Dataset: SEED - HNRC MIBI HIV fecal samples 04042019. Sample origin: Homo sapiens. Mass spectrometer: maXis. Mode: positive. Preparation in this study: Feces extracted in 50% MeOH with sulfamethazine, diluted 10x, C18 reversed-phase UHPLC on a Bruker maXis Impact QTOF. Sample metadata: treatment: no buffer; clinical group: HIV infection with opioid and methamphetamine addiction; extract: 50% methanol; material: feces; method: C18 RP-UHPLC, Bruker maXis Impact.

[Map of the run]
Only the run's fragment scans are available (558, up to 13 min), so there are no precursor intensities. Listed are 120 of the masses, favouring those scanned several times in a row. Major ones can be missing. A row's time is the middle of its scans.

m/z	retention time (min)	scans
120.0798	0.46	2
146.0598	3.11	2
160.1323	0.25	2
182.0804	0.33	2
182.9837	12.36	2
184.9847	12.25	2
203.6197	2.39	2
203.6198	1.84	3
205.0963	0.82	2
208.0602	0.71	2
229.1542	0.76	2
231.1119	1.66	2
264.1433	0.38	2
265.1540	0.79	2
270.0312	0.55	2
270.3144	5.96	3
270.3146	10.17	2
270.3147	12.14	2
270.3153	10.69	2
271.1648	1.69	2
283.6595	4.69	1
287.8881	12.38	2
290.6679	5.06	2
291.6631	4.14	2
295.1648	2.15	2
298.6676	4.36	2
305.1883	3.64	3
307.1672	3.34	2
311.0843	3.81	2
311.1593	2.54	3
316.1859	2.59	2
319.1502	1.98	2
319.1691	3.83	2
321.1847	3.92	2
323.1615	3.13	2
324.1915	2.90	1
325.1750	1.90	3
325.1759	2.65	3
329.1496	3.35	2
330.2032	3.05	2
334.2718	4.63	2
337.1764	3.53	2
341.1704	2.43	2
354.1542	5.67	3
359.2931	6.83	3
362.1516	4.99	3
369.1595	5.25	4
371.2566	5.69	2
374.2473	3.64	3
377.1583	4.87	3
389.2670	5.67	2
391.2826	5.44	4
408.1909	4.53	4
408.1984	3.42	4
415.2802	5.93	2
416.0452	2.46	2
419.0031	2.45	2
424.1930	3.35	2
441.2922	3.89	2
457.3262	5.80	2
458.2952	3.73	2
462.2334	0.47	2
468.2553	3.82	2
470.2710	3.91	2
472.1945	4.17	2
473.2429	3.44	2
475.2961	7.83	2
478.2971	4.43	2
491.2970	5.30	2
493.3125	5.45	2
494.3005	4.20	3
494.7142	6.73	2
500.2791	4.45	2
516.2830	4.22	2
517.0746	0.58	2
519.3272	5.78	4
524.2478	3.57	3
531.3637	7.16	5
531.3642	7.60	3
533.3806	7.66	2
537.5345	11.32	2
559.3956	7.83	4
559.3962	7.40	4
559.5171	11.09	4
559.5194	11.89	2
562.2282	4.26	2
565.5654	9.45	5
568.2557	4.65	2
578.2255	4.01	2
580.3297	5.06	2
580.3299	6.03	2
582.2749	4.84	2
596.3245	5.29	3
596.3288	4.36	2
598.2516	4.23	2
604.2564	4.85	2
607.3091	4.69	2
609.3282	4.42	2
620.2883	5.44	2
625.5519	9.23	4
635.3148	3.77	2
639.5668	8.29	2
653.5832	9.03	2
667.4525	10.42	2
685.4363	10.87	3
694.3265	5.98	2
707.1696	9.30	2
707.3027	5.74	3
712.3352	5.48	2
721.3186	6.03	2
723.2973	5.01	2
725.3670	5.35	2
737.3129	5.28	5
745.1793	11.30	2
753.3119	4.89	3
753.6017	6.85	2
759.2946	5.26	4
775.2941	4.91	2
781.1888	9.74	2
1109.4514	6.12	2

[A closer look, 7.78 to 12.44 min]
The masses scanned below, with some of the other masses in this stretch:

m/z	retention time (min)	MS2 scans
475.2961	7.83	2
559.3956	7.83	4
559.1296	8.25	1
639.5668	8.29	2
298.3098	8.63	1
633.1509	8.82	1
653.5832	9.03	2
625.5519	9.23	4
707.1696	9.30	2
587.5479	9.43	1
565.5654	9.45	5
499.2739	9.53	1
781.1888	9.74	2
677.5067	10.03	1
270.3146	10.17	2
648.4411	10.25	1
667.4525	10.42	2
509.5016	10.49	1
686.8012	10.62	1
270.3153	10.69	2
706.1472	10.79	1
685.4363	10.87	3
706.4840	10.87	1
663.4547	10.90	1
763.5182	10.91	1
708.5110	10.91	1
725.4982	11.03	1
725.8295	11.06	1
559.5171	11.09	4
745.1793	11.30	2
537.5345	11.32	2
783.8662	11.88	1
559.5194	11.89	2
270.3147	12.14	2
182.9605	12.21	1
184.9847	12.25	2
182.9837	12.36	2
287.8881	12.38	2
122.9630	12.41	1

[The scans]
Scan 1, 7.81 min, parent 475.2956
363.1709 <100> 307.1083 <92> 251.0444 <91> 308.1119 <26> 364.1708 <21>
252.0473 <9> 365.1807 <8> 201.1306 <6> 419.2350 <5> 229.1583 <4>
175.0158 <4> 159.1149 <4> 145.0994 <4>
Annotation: Likely formula C28H43O4P ([M+H]+, ion C28H44O4P+). Confidence 0.90. Likely class: Organic phosphoric acids and derivatives.
Annotated peaks: 363.1709: C20H28O4P+ | 307.1083: C16H20O4P+ | 251.0444: C12H12O4P+ | 229.1583: C16H21O+

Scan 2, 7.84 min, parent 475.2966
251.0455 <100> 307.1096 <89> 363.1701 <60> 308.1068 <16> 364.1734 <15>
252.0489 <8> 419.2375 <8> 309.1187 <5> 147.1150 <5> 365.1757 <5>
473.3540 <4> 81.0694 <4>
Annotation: Likely formula C28H43O4P ([M+H]+, ion C28H44O4P+). Confidence 0.90. Likely class: Organic phosphoric acids and derivatives.
Annotated peaks: 363.1701: C20H28O4P+ | 147.1150: C11H15+

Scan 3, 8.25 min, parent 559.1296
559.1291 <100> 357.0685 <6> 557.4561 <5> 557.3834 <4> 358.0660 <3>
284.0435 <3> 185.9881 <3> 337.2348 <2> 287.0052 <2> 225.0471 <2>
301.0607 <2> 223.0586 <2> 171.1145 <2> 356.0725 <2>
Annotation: Reads as siloxane background ion. This scan alone may not settle the call. Confidence 0.93.

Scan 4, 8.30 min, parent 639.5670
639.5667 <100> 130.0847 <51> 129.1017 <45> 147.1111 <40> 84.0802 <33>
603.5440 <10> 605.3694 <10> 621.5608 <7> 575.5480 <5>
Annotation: Likely formula C38H74N2O5 ([M+H]+, ion C38H75N2O5+). Confidence 0.95.
Candidates for C38H74N2O5 [M+H]+, with the chance of each: NCCCCC(NC(=O)CCCCCCCCCCCCCCCCCCCCCCCCCCCCCCC(=O)O)C(=O)O (in silico), p=0.07 | CCCCCCCCCCCCCCCC(=O)OC(CCCCCCCCCCCCC)CC(=O)NC(CCCCN)C(=O)O (in silico), p=0.06 | not listed, p=0.87
Annotated peaks: 639.5667: C38H75N2O5+ precursor | 603.5440: C38H71N2O3+ loss of 2 H2O | 575.5480: C37H71N2O2+ loss of CH2O2 + H2O | 147.1111: C6H15N2O2+ | 130.0847: C6H12NO2+ | 129.1017: C6H13N2O+ | 84.0802: C5H10N+

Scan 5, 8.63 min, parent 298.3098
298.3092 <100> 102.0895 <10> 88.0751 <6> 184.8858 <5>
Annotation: Likely formula C19H39NO ([M+H]+, ion C19H40NO+). Confidence 0.82.
Candidates for C19H39NO [M+H]+, with the chance of each: N-methyloctadecanamide, CCCCCCCCCCCCCCCCCC(=O)NC, p=0.10 | N-heptadecylacetamide, CCCCCCCCCCCCCCCCCNC(C)=O, p=0.06 | not listed, p=0.84
Annotated peaks: 298.3092: C19H40NO+ precursor | 102.0895: C5H12NO+ | 88.0751: C4H10NO+

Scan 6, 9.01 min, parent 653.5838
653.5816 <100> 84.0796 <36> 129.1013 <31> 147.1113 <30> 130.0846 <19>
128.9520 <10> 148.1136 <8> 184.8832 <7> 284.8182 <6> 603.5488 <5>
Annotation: Likely formula C39H76N2O5 ([M+H]+, ion C39H77N2O5+). Confidence 0.71.
Candidates for C39H76N2O5 [M+H]+, with the chance of each: COC(=O)CCCCCCCCCCCCCCCCCCCCCCCCCCCCCCC(=O)NC(CCCCN)C(=O)O (in silico), p=0.10 | not listed, p=0.90
Annotated peaks: 653.5816: C39H77N2O5+ precursor | 147.1113: C6H15N2O2+ | 130.0846: C6H12NO2+ | 129.1013: C6H13N2O+ | 84.0796: C5H10N+

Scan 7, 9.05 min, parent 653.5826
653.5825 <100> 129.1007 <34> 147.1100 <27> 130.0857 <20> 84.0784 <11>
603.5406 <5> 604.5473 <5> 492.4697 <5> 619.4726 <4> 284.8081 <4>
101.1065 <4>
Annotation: By mass alone: 130.0857 C6H12NO2+, 101.1065 C5H13N2+.

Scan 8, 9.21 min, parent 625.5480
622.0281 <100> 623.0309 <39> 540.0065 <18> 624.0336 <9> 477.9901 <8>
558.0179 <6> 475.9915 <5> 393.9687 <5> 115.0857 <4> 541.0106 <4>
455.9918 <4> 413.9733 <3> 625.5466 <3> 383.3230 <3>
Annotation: Composition C37H73N2O5+; not identified further. Some main peaks are unassigned, so the spectrum may be mixed.

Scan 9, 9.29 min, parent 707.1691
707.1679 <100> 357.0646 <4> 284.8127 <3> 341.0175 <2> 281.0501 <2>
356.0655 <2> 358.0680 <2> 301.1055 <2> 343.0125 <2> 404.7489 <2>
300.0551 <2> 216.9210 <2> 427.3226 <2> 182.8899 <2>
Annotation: Reads as siloxane background ion. This scan alone may not settle the call. Confidence 0.93.

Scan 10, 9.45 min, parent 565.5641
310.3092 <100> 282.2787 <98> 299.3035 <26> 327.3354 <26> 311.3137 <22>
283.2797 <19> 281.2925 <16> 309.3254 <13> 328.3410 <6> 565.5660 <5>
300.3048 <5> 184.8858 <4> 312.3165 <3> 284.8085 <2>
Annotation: Likely N-[2-(hexadecanoylamino)ethyl]octadecanamide, CCCCCCCCCCCCCCCCCC(=O)NCCNC(=O)CCCCCCCCCCCCCCC or a close isomer (C36H72N2O2, [M+H]+). Confidence 0.73. Likely class: Fatty Acyls.
Annotated peaks: 565.5660: C36H73N2O2+ precursor | 327.3354: C20H43N2O+ | 310.3092: C20H40NO+ | 309.3254: C20H41N2+ | 299.3035: C18H39N2O+ | 281.2925: C18H37N2+

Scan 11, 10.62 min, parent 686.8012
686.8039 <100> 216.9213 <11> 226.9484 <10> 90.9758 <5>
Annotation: Reads as inorganic or metal-containing ion. Confidence 0.80.

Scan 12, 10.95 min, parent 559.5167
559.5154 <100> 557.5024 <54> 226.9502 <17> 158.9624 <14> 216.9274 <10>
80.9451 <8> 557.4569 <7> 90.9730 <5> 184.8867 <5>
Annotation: Reads as inorganic or metal-containing ion. This scan alone may not settle the call. Confidence 0.72.

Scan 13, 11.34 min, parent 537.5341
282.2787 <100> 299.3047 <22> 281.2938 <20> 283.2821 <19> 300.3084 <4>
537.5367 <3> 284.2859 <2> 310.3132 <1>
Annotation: Tentatively N-[2-(hexadecanoylamino)ethyl]hexadecanamide, CCCCCCCCCCCCCCCC(=O)NCCNC(=O)CCCCCCCCCCCCCCC or a related isomer (C34H68N2O2, [M+H]+). Confidence 0.68. Likely class: Fatty Acyls.
Annotated peaks: 537.5367: C34H69N2O2+ precursor | 299.3047: C18H39N2O+ | 282.2787: C18H36NO+ | 281.2938: C18H37N2+

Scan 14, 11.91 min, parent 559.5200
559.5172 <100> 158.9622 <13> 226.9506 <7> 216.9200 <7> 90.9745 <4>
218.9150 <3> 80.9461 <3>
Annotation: Reads as inorganic or metal-containing ion. Confidence 0.80.

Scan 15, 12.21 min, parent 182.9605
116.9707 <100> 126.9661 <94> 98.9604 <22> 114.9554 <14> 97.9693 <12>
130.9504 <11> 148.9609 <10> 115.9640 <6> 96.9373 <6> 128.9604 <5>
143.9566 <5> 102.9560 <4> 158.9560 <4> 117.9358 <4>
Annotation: Reads as inorganic or metal-containing ion. Confidence 0.80.

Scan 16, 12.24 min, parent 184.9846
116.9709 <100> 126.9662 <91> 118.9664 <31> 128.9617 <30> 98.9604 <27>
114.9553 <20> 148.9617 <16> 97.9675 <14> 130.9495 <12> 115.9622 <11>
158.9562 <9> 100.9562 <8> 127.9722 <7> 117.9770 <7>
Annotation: Reads as inorganic or metal-containing ion. Confidence 0.80.

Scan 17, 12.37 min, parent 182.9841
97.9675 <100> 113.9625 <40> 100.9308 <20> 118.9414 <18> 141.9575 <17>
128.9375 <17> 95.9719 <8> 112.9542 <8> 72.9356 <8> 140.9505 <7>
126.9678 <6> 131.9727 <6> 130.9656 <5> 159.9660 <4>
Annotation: Reads as inorganic or metal-containing ion. Confidence 0.80.

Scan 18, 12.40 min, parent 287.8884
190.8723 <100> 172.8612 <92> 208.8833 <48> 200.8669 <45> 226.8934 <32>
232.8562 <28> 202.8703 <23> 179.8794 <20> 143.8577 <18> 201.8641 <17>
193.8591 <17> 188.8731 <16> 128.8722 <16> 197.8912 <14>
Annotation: Reads as inorganic or metal-containing ion. Confidence 0.80.

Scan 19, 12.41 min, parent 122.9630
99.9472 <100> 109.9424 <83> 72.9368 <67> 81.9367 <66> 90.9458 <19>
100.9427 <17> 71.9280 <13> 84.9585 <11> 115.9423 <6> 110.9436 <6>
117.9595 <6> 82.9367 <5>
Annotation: Reads as inorganic or metal-containing ion. Confidence 0.80.

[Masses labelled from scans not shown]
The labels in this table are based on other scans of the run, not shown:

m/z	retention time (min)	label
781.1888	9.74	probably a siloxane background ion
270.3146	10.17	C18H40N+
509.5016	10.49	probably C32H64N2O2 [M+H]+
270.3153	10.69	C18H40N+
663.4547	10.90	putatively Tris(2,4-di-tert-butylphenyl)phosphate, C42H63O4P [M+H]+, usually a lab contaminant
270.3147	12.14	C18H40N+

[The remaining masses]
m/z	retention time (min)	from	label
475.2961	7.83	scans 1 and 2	probably C28H43O4P [M+H]+
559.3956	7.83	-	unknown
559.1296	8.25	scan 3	probably a siloxane background ion
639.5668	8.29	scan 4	probably C38H74N2O5 [M+H]+
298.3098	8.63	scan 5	probably C19H39NO [M+H]+
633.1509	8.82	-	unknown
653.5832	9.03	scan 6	probably C39H76N2O5 [M+H]+
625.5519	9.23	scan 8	probably C37H73N2O5+ (the spectrum may be mixed)
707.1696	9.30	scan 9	probably a siloxane background ion
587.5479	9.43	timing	probably [M+Na]+ of the molecule that gives 565.5654 (likely N-[2-(hexadecanoylamino)ethyl]octadecanamide or an isomer), usually a lab contaminant
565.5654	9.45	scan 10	likely N-[2-(hexadecanoylamino)ethyl]octadecanamide or an isomer, C36H72N2O2 [M+H]+, usually a lab contaminant
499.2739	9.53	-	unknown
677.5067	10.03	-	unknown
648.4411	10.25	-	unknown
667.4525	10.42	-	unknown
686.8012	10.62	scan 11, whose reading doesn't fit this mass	unknown
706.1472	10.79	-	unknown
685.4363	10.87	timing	probably [M+Na]+ of the molecule that gives 663.4547 (putatively Tris(2,4-di-tert-butylphenyl)phosphate), usually a lab contaminant
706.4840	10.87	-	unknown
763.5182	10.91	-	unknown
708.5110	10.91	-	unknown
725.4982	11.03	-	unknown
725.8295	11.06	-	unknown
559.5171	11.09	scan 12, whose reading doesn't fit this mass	unknown
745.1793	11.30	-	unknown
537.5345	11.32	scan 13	tentatively N-[2-(hexadecanoylamino)ethyl]hexadecanamide or an isomer, C34H68N2O2 [M+H]+, usually a lab contaminant
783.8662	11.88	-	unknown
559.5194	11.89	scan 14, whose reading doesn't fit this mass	unknown
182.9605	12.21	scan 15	probably an inorganic or metal-containing ion
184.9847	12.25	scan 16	probably an inorganic or metal-containing ion
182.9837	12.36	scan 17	probably an inorganic or metal-containing ion
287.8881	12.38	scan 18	probably an inorganic or metal-containing ion
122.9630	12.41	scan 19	probably an inorganic or metal-containing ion

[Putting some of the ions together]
- At 9.45 min, 2 masses probably come from one molecule, likely N-[2-(hexadecanoylamino)ethyl]octadecanamide or an isomer (C36H72N2O2), usually a lab contaminant: 565.5654 [M+H]+ and 587.5479 [M+Na]+.
- At 10.90 min, 2 masses probably come from one molecule, putatively Tris(2,4-di-tert-butylphenyl)phosphate (C42H63O4P), usually a lab contaminant: 663.4547 [M+H]+ and 685.4363 [M+Na]+.